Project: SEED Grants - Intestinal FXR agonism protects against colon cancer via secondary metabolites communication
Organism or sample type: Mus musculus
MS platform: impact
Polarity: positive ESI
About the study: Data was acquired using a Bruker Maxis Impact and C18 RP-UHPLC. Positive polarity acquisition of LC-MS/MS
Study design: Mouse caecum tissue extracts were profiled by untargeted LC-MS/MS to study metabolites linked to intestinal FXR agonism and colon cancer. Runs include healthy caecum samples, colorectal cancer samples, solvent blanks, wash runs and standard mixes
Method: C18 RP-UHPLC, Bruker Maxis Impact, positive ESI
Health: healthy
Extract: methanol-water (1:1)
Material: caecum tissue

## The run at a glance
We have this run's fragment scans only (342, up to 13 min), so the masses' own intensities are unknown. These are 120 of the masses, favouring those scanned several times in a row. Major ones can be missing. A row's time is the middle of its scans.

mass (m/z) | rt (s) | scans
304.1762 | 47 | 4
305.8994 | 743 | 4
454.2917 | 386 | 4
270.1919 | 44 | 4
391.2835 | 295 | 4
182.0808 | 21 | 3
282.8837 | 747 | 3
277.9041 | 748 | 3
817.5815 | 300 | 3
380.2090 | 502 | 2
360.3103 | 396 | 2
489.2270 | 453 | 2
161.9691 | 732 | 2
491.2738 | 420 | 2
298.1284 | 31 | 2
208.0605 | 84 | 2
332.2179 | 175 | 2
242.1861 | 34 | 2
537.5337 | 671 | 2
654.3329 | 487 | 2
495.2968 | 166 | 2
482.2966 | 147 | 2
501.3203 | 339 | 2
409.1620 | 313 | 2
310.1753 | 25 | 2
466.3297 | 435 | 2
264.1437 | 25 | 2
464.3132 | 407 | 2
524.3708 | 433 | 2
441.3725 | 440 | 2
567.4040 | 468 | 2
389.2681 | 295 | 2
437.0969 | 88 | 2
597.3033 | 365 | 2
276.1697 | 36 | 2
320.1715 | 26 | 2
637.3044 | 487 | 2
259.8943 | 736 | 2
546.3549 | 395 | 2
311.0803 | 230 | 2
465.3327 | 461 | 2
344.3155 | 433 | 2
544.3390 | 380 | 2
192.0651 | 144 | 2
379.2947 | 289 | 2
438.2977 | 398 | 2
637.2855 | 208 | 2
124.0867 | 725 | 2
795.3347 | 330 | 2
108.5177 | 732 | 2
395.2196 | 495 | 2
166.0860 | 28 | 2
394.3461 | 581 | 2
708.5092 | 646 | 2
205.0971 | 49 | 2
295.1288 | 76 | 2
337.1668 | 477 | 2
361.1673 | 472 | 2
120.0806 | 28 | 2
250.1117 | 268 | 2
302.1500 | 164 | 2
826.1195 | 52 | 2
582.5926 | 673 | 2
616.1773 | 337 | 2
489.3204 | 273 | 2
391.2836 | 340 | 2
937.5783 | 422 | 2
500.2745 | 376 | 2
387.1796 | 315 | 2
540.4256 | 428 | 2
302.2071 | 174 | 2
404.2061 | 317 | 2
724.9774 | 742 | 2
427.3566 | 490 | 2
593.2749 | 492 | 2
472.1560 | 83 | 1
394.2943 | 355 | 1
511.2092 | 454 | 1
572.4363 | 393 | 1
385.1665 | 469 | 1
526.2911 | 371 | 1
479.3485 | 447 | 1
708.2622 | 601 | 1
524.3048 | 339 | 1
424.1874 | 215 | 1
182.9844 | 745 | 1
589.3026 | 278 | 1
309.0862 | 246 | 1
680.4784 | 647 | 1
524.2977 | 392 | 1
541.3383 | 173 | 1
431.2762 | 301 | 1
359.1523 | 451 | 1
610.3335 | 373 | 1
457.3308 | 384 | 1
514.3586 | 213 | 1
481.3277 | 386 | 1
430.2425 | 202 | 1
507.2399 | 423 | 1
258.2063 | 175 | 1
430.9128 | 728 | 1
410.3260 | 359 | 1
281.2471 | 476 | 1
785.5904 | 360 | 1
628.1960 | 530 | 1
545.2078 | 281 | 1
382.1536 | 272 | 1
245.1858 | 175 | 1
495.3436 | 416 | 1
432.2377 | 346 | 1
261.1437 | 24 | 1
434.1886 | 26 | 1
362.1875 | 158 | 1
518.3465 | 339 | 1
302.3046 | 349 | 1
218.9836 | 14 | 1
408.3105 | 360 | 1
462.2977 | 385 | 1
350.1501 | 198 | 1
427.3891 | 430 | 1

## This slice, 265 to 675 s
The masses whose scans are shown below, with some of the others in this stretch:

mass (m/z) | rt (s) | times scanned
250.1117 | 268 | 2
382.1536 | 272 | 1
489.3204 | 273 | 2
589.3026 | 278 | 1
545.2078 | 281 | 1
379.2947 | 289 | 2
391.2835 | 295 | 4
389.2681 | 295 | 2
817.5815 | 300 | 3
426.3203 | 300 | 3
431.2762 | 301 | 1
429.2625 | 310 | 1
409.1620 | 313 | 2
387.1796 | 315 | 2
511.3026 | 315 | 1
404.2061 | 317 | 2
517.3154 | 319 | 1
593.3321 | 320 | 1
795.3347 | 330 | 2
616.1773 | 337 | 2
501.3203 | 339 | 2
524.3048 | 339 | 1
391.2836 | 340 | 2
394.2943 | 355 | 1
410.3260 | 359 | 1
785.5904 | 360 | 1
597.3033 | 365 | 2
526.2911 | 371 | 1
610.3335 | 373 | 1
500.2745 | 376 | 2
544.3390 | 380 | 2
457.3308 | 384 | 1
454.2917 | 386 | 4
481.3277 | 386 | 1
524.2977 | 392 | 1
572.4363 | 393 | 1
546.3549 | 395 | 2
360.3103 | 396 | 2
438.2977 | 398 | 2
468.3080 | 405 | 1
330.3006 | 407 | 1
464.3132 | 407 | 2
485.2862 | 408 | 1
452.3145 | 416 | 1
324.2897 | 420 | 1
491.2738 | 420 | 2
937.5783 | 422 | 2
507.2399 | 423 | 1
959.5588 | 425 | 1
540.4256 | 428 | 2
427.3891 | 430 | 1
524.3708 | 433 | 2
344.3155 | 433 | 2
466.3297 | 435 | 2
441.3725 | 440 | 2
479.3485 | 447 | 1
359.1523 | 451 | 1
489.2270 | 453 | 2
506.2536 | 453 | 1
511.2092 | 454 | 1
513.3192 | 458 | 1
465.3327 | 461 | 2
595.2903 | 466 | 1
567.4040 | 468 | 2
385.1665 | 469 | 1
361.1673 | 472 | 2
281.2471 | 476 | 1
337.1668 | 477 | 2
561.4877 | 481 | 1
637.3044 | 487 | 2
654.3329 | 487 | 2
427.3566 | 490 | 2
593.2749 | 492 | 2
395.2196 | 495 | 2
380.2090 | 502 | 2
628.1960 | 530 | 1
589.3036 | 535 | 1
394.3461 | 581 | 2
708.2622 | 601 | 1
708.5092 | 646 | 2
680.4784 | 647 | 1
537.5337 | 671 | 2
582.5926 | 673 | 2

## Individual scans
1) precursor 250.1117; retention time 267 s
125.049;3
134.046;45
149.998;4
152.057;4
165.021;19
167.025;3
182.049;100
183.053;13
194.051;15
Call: Ion formula probably C11H16N5S+. A better scan would help confirm this. (p = 0.70).
Annotated peaks: 182.049 C6H8N5S+ (C5H8 lost) | 134.046 C5H4N5+
Chance of each structure for C11H15N5S [M+H]+: N-(3-methylbut-2-enyl)-2-methylsulfanyl-7H-purin-6-amine, CSc1nc(NCC=C(C)C)c2[nH]cnc2n1 (0.26) | other (0.74)

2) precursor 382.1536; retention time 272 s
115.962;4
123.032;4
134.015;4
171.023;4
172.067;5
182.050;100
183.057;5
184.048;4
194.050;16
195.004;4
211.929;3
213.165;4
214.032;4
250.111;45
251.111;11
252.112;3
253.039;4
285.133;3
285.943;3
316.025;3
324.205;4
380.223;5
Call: [M+H]+ of C16H23N5O4S, probably CSc1nc(NCC=C(C)C)c2ncn(C3OC(CO)C(O)C3O)c2n1. (p = 0.72). Likely class: Purine nucleosides.
Annotated peaks: 253.039 C9H9N4O3S+ | 194.050 C7H8N5S+ | 182.050 C6H8N5S+
Chance of each structure for C16H23N5O4S [M+H]+: CSc1nc(NCC=C(C)C)c2ncn(C3OC(CO)C(O)C3O)c2n1 (0.72) | other (0.28)

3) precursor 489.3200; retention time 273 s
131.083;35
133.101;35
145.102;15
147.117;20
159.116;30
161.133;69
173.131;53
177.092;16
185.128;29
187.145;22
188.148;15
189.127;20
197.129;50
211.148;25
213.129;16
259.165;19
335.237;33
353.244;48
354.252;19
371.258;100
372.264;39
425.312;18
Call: Ion formula C29H45O6+; adduct and structure open. A better scan would help confirm this.

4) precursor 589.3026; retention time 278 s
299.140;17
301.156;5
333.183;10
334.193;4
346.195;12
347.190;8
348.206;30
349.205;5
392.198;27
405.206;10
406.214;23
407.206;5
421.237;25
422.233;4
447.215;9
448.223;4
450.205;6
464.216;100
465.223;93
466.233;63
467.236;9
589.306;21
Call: C33H41N4O6+; most likely C33H40N4O6 as [M+H]+. No structure assigned. (p = 0.86).
Annotated peaks: 466.233 C26H32N3O5+ | 464.216 C26H30N3O5+ | 450.205 C30H28NO3+ | 448.223 C26H30N3O4+ | 447.215 C28H31O5+ | 422.233 C26H32NO4+ | 407.206 C23H27N4O3+ | 405.206 C26H29O4+ | 348.206 C22H26N3O+ | 333.183 C23H25O2+ | 299.140 C20H17N3+•
Chance of each structure for C33H40N4O6 [M+H]+: CC=C1C(=CC2=NC(=Cc3[nH]c(CC4NC(=O)C(CC)=C4C)c(C)c3CCC(=O)O)C(CCC(=O)O)=C2C)NC(=O)C1C (in silico) (0.13) | other (0.87)

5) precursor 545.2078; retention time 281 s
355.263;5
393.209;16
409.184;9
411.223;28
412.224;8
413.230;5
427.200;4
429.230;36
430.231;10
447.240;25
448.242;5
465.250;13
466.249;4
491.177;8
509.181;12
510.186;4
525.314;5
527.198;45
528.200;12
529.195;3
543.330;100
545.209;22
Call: Losses from the precursor: H2O to 527.198, SO3 to 465.250. Formula: undetermined. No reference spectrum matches.

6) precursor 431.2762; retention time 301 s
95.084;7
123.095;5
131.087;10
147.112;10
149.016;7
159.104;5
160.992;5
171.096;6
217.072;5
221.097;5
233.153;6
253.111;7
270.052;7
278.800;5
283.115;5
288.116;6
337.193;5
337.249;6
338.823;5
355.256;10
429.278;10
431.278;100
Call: Ion formula probably C24H40NaO5+. A better scan would help confirm this.

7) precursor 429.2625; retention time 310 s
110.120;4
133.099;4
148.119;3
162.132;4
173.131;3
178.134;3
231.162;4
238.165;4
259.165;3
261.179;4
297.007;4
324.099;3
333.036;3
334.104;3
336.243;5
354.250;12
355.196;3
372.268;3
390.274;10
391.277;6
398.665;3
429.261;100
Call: Ion formula probably C26H37O5+. A better scan would help confirm this.

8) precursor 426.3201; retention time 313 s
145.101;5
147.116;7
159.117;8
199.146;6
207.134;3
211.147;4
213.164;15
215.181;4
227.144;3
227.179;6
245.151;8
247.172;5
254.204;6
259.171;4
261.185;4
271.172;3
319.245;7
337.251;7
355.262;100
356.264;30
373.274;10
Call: [M+NH4]+ of C24H40O5: cholic acid, CC(CCC(=O)O)C1CCC2C3C(O)CC4CC(O)CCC4(C)C3CC(O)C12C, or an isomer much like it. (p = 0.97).
Annotated peaks: 373.274 C24H37O3+ (2 H2O + NH3 lost) | 355.262 C24H35O2+ | 337.251 C24H33O+ | 227.179 C17H23+ | 213.164 C16H21+ | 159.117 C12H15+ | 147.116 C11H15+ | 145.101 C11H13+
Chance of each structure for C24H40O5 [M+NH4]+: cholic acid, CC(CCC(=O)O)C1CCC2C3C(O)CC4CC(O)CCC4(C)C3CC(O)C12C (0.45) | Muricholic acid, CC(CCC(=O)O)C1CCC2C3C(O)C(O)C4CC(O)CCC4(C)C3CCC12C (0.10) | CC(CCC(=O)O)C1C(O)CC2C3C(O)CC4CCCCC4(C)C3CC(O)C21C (0.07) | CC(CCC(=O)O)C1CC(O)C2C3CCC4CC(O)CCC4(C)C3C(O)CC12C (0.05) | 1,3,12-Trihydroxycholan-24-oic acid, CC(CCC(=O)O)C1CCC2C3CCC4CC(O)CC(O)C4(C)C3CC(O)C12C (0.04) | other (0.29)

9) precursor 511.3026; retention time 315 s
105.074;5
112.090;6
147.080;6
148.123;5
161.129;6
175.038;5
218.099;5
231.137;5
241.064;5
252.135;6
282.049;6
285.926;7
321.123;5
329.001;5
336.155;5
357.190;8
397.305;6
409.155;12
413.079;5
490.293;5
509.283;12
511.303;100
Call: Ion formula probably C29H44NaO6+. Another ion of the same compound would help confirm this.

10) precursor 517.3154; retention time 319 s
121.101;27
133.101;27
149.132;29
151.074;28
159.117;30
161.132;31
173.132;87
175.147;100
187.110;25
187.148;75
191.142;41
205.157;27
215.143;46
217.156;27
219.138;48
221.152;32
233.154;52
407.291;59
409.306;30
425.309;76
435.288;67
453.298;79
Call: C30H45O7+; most likely C30H44O7 as [M+H]+. No structure assigned. (p = 0.94).
Annotated peaks: 453.298 C29H41O4+ (CH2O2 + H2O lost) | 435.288 C29H39O3+ | 233.154 C15H21O2+ | 219.138 C14H19O2+ | 215.143 C15H19O+ | 191.142 C13H19O+ | 187.148 C14H19+ | 173.132 C13H17+ | 161.132 C12H17+ | 159.117 C12H15+ | 149.132 C11H17+ | 133.101 C10H13+ | 121.101 C9H13+

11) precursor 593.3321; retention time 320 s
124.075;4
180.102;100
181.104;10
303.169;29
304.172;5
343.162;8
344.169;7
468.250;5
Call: [M+H]+ of C33H44N4O6; best candidate, uncertain: Urobilinogen, CCC1=C(C)C(Cc2[nH]c(Cc3[nH]c(CC4NC(=O)C(C)=C4CC)c(C)c3CCC(=O)O)c(CCC(=O)O)c2C)NC1=O. (p = 0.65).
Annotated peaks: 303.169 C17H23N2O3+ | 180.102 C10H14NO2+
Chance of each structure for C33H44N4O6 [M+H]+: Urobilinogen, CCC1=C(C)C(Cc2[nH]c(Cc3[nH]c(CC4NC(=O)C(C)=C4CC)c(C)c3CCC(=O)O)c(CCC(=O)O)c2C)NC1=O (0.65) | CCC1=C(C)C(Cc2[nH]c(Cc3[nH]c(CC4NC(=O)C(CC)=C4C)c(C)c3CCC(=O)O)c(CCC(=O)O)c2C)NC1=O (0.06) | other (0.29)

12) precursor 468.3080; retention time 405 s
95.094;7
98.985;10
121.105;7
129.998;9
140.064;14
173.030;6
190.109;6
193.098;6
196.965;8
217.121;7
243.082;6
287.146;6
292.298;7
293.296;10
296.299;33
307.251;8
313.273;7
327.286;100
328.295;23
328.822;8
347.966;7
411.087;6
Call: Ion formula C22H47NO7P+; adduct and structure open.

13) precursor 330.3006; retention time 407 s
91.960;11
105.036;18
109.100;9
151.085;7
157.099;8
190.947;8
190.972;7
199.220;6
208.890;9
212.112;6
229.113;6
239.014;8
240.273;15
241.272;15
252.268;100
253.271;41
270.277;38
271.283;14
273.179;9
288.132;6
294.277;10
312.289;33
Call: Ion formula C19H40NO3+; adduct and structure open. A better scan would help confirm this.

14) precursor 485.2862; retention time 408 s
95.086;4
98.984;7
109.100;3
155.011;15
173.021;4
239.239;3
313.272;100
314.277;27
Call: Tentatively the lipid LPG 16:0 (C22H45O9P, [M+H]+).

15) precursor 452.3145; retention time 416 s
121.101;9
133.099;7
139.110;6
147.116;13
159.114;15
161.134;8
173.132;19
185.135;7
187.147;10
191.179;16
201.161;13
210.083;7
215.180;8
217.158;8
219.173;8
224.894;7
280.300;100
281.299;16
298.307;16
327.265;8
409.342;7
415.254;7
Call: By mass alone: 173.132 C13H17+, 121.101 C9H13+. Formula: undetermined. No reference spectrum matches.

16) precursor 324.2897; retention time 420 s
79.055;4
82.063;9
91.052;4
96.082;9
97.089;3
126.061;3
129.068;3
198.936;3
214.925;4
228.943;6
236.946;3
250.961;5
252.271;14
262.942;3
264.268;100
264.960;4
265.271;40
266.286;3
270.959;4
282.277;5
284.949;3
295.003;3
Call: Tentatively the lipid Cer 20:1;O2 (C20H39NO3, [M+H-H2O]+). A better scan would help confirm this. (p = 0.69).
Annotated peaks: 264.268 C18H34N+ (C2H4O2 lost)

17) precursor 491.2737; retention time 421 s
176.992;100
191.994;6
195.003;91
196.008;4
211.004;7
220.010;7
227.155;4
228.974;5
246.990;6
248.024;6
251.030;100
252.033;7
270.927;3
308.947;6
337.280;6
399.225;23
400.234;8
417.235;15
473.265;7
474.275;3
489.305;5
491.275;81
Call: Tentatively the lipid LPG O-16:1 (C22H45O8P, [M+Na]+). (p = 0.68).
Annotated peaks: 491.275 C22H45NaO8P+ (precursor) | 195.003 C3H9NaO6P+ | 176.992 C3H7NaO5P+

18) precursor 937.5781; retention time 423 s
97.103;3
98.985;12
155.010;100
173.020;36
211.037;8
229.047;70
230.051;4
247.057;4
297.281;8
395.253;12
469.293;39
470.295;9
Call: Appears at about the same time as scan 17, and the two masses fit one molecule, C22H45O8P, as [M+Na]+ there and [2M+H]+ here. So this ion is probably C44H91O16P2+.
Annotated peaks: 229.047 C6H14O7P+ | 211.037 C6H12O6P+ | 173.020 C3H10O6P+ | 155.010 C3H8O5P+ | 98.985 H4O4P+

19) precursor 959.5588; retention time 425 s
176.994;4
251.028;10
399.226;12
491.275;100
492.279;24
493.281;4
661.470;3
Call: Elutes with scan 17, and together they fit one molecule, C22H45O8P, as [M+Na]+ there and [2M+Na]+ here. That would make the ion C44H90NaO16P2+.
Annotated peaks: 399.226 C19H37NaO5P+ | 251.028 C6H13NaO7P+

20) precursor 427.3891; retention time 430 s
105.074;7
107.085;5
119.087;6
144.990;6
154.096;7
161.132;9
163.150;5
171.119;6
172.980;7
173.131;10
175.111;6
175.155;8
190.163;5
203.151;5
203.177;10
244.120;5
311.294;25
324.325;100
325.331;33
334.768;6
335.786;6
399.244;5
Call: C25H51N2O3+; most likely C25H50N2O3 as [M+H]+. No structure assigned. (p = 0.78).
Annotated peaks: 324.325 C21H42NO+ | 311.294 C20H39O2+ | 175.111 C12H15O+ | 161.132 C12H17+ | 107.085 C8H11+
Chance of each structure for C25H50N2O3 [M+H]+: carboxymethyl-dimethyl-[3-(octadecanoylamino)propyl]azanium, CCCCCCCCCCCCCCCCCC(=O)NCCC[N+](C)(C)CC(=O)[O-] (0.34) | CC(C)CCCCCCCCCCCCCCC(=O)NCCC[N+](C)(C)CC(=O)[O-] (0.05) | other (0.61)

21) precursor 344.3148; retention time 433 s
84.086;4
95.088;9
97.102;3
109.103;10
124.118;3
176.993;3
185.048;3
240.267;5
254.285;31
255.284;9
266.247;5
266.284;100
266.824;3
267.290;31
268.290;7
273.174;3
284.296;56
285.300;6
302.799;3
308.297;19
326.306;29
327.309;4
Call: Ion formula C20H42NO3+; adduct and structure open. A better scan would help confirm this.

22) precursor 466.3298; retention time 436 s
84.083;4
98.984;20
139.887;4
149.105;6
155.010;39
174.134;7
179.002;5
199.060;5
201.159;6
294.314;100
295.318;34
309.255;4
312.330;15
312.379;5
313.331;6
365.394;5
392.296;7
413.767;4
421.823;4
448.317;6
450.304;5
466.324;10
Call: Ion formula C23H49NO6P+; adduct and structure open. A better scan would help confirm this.

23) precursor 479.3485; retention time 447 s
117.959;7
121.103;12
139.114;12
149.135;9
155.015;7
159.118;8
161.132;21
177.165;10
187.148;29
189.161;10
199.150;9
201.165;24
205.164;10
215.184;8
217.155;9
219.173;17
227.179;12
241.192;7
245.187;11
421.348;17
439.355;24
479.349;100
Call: Ion formula probably C30H48NaO3+.

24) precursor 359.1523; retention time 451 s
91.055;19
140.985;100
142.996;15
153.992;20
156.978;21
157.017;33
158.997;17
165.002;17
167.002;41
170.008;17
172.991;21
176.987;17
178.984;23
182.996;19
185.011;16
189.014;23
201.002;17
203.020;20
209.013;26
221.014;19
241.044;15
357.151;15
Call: Formula: undetermined. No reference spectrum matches.

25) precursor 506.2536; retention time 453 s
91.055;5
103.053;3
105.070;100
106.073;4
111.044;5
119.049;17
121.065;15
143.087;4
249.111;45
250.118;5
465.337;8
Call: [M+NH4]+ of C30H32O6; a weak lead is Cc1ccc(C2OCC(C3OC(c4ccc(C)cc4)OC4COC(c5ccc(C)cc5)OC43)O2)cc1 or something close to it. (p = 0.51).
Annotated peaks: 249.111 C14H17O4+ | 121.065 C8H9O+ | 119.049 C8H7O+ | 111.044 C6H7O2+ | 105.070 C8H9+ | 91.055 C7H7+
Chance of each structure for C30H32O6 [M+NH4]+: Cc1ccc(C2OCC(C3OC(c4ccc(C)cc4)OC4COC(c5ccc(C)cc5)OC43)O2)cc1 (0.19) | other (0.81)

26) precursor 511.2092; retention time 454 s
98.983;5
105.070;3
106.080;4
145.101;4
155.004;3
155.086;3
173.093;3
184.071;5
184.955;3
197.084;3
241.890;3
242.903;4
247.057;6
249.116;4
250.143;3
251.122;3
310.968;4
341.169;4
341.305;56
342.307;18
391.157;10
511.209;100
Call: Elutes with scan 25, and the two masses fit one molecule, C30H32O6, as [M+NH4]+ there and [M+Na]+ here. The ion is then C30H32NaO6+.

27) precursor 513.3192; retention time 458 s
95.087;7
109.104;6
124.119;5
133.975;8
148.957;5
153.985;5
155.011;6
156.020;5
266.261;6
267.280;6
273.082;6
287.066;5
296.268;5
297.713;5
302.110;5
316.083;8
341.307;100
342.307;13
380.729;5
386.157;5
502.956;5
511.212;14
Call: Ion formula probably C24H50O9P+.

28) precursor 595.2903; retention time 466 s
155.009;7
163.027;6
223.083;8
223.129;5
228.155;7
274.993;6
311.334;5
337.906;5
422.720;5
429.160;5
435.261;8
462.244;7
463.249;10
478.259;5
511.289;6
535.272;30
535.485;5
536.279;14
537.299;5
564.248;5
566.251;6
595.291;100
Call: Ion formula probably C35H39N4O5+.

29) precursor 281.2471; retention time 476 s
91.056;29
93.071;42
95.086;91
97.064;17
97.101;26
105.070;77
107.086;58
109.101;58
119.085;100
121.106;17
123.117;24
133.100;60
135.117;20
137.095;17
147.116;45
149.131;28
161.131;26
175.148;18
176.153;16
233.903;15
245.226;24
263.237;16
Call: Tentatively the lipid FA 18:2 (C18H32O2, [M+H]+). (p = 0.55).
Annotated peaks: 263.237 C18H31O+ (H2O lost) | 245.226 C18H29+ (2 H2O lost) | 149.131 C11H17+ | 147.116 C11H15+ | 137.095 C9H13O+ | 135.117 C10H15+ | 133.100 C10H13+ | 123.117 C9H15+ | 119.085 C9H11+ | 109.101 C8H13+ | 107.086 C8H11+ | 105.070 C8H9+ | 97.101 C7H13+ | 97.064 C6H9O+ | 95.086 C7H11+ | 93.071 C7H9+

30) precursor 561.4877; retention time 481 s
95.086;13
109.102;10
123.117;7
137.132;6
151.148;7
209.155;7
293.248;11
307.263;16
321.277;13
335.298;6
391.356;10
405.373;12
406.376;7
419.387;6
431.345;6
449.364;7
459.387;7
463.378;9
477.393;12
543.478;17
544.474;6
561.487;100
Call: Comes out with scan 29, and together they fit one molecule, C18H32O2, as [M+H]+ there and [2M+H]+ here. So this ion is probably C36H65O4+.

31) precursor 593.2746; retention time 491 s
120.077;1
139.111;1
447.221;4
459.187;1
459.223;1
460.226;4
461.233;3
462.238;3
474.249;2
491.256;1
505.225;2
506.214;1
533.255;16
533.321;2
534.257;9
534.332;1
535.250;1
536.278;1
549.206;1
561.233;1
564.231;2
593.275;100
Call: Ion formula probably C35H37N4O5+.

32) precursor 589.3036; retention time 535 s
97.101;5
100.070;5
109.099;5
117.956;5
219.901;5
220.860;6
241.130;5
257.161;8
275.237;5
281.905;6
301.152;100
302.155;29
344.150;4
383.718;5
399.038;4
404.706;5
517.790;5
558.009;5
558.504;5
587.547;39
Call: Ion formula probably C33H41N4O6+. A better scan would help confirm this. (p = 0.72).
Annotated peaks: 344.150 C19H22NO5+ | 301.152 C14H23NO6+• | 275.237 C19H31O+ | 257.161 C11H21N4O3+ | 241.130 C10H17N4O3+ | 97.101 C7H13+
Chance of each structure for C33H40N4O6 [M+H]+: CCC1=C(C)C(=Cc2[nH]c(Cc3[nH]c(C=C4NC(=O)C(CC)=C4C)c(C)c3CCC(=O)O)c(CCC(=O)O)c2C)NC1=O (0.16) | CCC1=C(C)C(=Cc2[nH]c(Cc3[nH]c(C=C4NC(=O)C(C)=C4CC)c(C)c3CCC(=O)O)c(CCC(=O)O)c2C)NC1=O (0.12) | CCC1=C(C)C(=O)N=C1Cc1[nH]c(Cc2[nH]c(CC3=NC(=O)C(C)=C3CC)c(C)c2CCC(=O)O)c(CCC(=O)O)c1C (0.04) | other (0.68)

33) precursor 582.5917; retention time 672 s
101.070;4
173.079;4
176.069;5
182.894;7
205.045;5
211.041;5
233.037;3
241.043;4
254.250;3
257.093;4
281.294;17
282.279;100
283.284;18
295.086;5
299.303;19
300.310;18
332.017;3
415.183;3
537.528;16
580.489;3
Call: [M+NH4]+ of C36H72N2O2; a weak lead is N-[2-(hexadecanoylamino)ethyl]octadecanamide, CCCCCCCCCCCCCCCCCC(=O)NCCNC(=O)CCCCCCCCCCCCCCC or something close to it. (p = 0.69).
Annotated peaks: 282.279 C18H36NO+ | 281.294 C18H37N2+

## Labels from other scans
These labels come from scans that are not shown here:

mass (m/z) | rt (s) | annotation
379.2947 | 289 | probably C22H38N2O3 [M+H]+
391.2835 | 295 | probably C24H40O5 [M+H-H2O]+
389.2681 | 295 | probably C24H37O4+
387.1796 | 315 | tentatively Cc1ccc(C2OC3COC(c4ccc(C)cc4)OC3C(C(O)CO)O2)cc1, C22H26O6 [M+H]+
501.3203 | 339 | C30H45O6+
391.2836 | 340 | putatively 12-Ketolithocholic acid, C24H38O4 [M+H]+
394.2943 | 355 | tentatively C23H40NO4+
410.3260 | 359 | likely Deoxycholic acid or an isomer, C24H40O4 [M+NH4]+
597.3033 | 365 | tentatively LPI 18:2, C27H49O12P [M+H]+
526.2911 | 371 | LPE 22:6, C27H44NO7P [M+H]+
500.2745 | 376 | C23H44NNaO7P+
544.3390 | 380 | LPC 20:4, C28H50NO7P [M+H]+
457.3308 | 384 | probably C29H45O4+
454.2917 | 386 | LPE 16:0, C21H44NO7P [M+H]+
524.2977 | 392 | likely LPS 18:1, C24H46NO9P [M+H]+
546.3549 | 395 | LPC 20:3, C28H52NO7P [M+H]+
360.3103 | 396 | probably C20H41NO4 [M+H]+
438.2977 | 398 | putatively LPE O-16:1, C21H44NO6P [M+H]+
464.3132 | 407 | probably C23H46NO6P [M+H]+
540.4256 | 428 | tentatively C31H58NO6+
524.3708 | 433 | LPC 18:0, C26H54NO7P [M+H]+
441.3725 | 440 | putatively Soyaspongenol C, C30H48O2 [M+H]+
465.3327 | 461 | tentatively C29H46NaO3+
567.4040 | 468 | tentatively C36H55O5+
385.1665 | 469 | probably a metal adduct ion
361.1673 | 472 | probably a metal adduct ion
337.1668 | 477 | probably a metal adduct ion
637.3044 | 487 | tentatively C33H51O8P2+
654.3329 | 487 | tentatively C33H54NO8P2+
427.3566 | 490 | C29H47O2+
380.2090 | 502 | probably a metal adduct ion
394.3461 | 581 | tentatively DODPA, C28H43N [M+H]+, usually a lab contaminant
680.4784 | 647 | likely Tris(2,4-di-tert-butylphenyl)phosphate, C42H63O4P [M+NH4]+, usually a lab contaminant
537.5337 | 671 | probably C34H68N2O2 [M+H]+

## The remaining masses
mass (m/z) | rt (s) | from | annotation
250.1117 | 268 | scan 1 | tentatively C11H16N5S+
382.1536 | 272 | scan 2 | likely CSc1nc(NCC=C(C)C)c2ncn(C3OC(CO)C(O)C3O)c2n1, C16H23N5O4S [M+H]+
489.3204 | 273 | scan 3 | probably C29H45O6+
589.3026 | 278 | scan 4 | probably C33H40N4O6 [M+H]+
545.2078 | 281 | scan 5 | unlabelled
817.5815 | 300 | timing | probably [2M+H]+ of the molecule that gives 426.3203 (cholic acid or an isomer)
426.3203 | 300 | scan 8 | cholic acid or an isomer, C24H40O5 [M+NH4]+
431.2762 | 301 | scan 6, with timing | probably [M+Na]+ of the molecule that gives 426.3203 (cholic acid or an isomer)
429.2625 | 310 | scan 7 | tentatively C26H37O5+
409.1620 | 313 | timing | probably [M+Na]+ of the molecule that gives 387.1796 (C22H26O6)
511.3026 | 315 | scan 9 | tentatively C29H44NaO6+
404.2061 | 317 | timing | probably [M+NH4]+ of the molecule that gives 387.1796 (C22H26O6)
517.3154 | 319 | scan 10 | probably C30H44O7 [M+H]+
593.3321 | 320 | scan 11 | tentatively Urobilinogen, C33H44N4O6 [M+H]+
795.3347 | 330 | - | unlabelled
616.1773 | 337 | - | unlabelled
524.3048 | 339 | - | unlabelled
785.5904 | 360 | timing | probably [2M+H]+ of the molecule that gives 410.3260 (likely Deoxycholic acid or an isomer)
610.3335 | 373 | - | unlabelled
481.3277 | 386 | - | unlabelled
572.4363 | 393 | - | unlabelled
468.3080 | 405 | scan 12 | probably C22H47NO7P+
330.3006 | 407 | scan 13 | probably C19H40NO3+
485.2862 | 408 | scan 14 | tentatively LPG 16:0, C22H45O9P [M+H]+
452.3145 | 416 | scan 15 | unlabelled
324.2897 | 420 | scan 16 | tentatively Cer 20:1;O2, C20H39NO3 [M+H-H2O]+
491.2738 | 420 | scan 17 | tentatively LPG O-16:1, C22H45O8P [M+Na]+
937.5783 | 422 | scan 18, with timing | probably [2M+H]+ of the molecule that gives 491.2738 (tentatively LPG O-16:1)
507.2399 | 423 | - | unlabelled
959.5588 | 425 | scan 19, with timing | probably [2M+Na]+ of the molecule that gives 491.2738 (tentatively LPG O-16:1)
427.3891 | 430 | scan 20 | probably C25H50N2O3 [M+H]+
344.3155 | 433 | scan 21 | probably C20H42NO3+
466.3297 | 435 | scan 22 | probably C23H49NO6P+
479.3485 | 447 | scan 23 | tentatively C30H48NaO3+
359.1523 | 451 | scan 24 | unlabelled
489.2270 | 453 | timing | probably [M+H]+ of the molecule that gives 506.2536 (C30H32O6), usually a lab contaminant
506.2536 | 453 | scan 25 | tentatively Cc1ccc(C2OCC(C3OC(c4ccc(C)cc4)OC4COC(c5ccc(C)cc5)OC43)O2)cc1 or an isomer, C30H32O6 [M+NH4]+, usually a lab contaminant
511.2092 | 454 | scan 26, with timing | probably [M+Na]+ of the molecule that gives 506.2536 (C30H32O6), usually a lab contaminant
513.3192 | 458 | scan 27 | tentatively C24H50O9P+
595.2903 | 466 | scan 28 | tentatively C35H39N4O5+
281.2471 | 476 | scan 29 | tentatively FA 18:2, C18H32O2 [M+H]+
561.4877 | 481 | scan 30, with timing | probably [2M+H]+ of the molecule that gives 281.2471 (tentatively FA 18:2)
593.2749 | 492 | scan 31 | tentatively C35H37N4O5+
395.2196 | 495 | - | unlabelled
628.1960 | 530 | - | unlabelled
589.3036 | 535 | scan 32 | tentatively C33H41N4O6+
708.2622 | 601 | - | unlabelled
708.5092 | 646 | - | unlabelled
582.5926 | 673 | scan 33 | tentatively N-[2-(hexadecanoylamino)ethyl]octadecanamide or an isomer, C36H72N2O2 [M+NH4]+, usually a lab contaminant

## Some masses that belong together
- At 300 s, 3 masses probably come from one molecule, cholic acid or an isomer (C24H40O5): 426.3203 [M+NH4]+, 431.2762 [M+Na]+ and 817.5815 [2M+H]+.
- At 315 s, 3 masses probably come from one molecule, tentatively Cc1ccc(C2OC3COC(c4ccc(C)cc4)OC3C(C(O)CO)O2)cc1 (C22H26O6): 387.1796 [M+H]+, 409.1620 [M+Na]+ and 404.2061 [M+NH4]+.
- At 359 s, 2 masses probably come from one molecule, likely Deoxycholic acid or an isomer (C24H40O4): 410.3260 [M+NH4]+ and 785.5904 [2M+H]+.
- At 420 s, 3 masses probably come from one molecule, tentatively LPG O-16:1 (C22H45O8P): 491.2738 [M+Na]+, 937.5783 [2M+H]+ and 959.5588 [2M+Na]+.
- At 453 s, 3 masses probably come from one molecule, tentatively Cc1ccc(C2OCC(C3OC(c4ccc(C)cc4)OC4COC(c5ccc(C)cc5)OC43)O2)cc1 or an isomer (C30H32O6), usually a lab contaminant: 506.2536 [M+NH4]+, 489.2270 [M+H]+ and 511.2092 [M+Na]+.
- At 476 s, 2 masses probably come from one molecule, tentatively FA 18:2 (C18H32O2): 281.2471 [M+H]+ and 561.4877 [2M+H]+.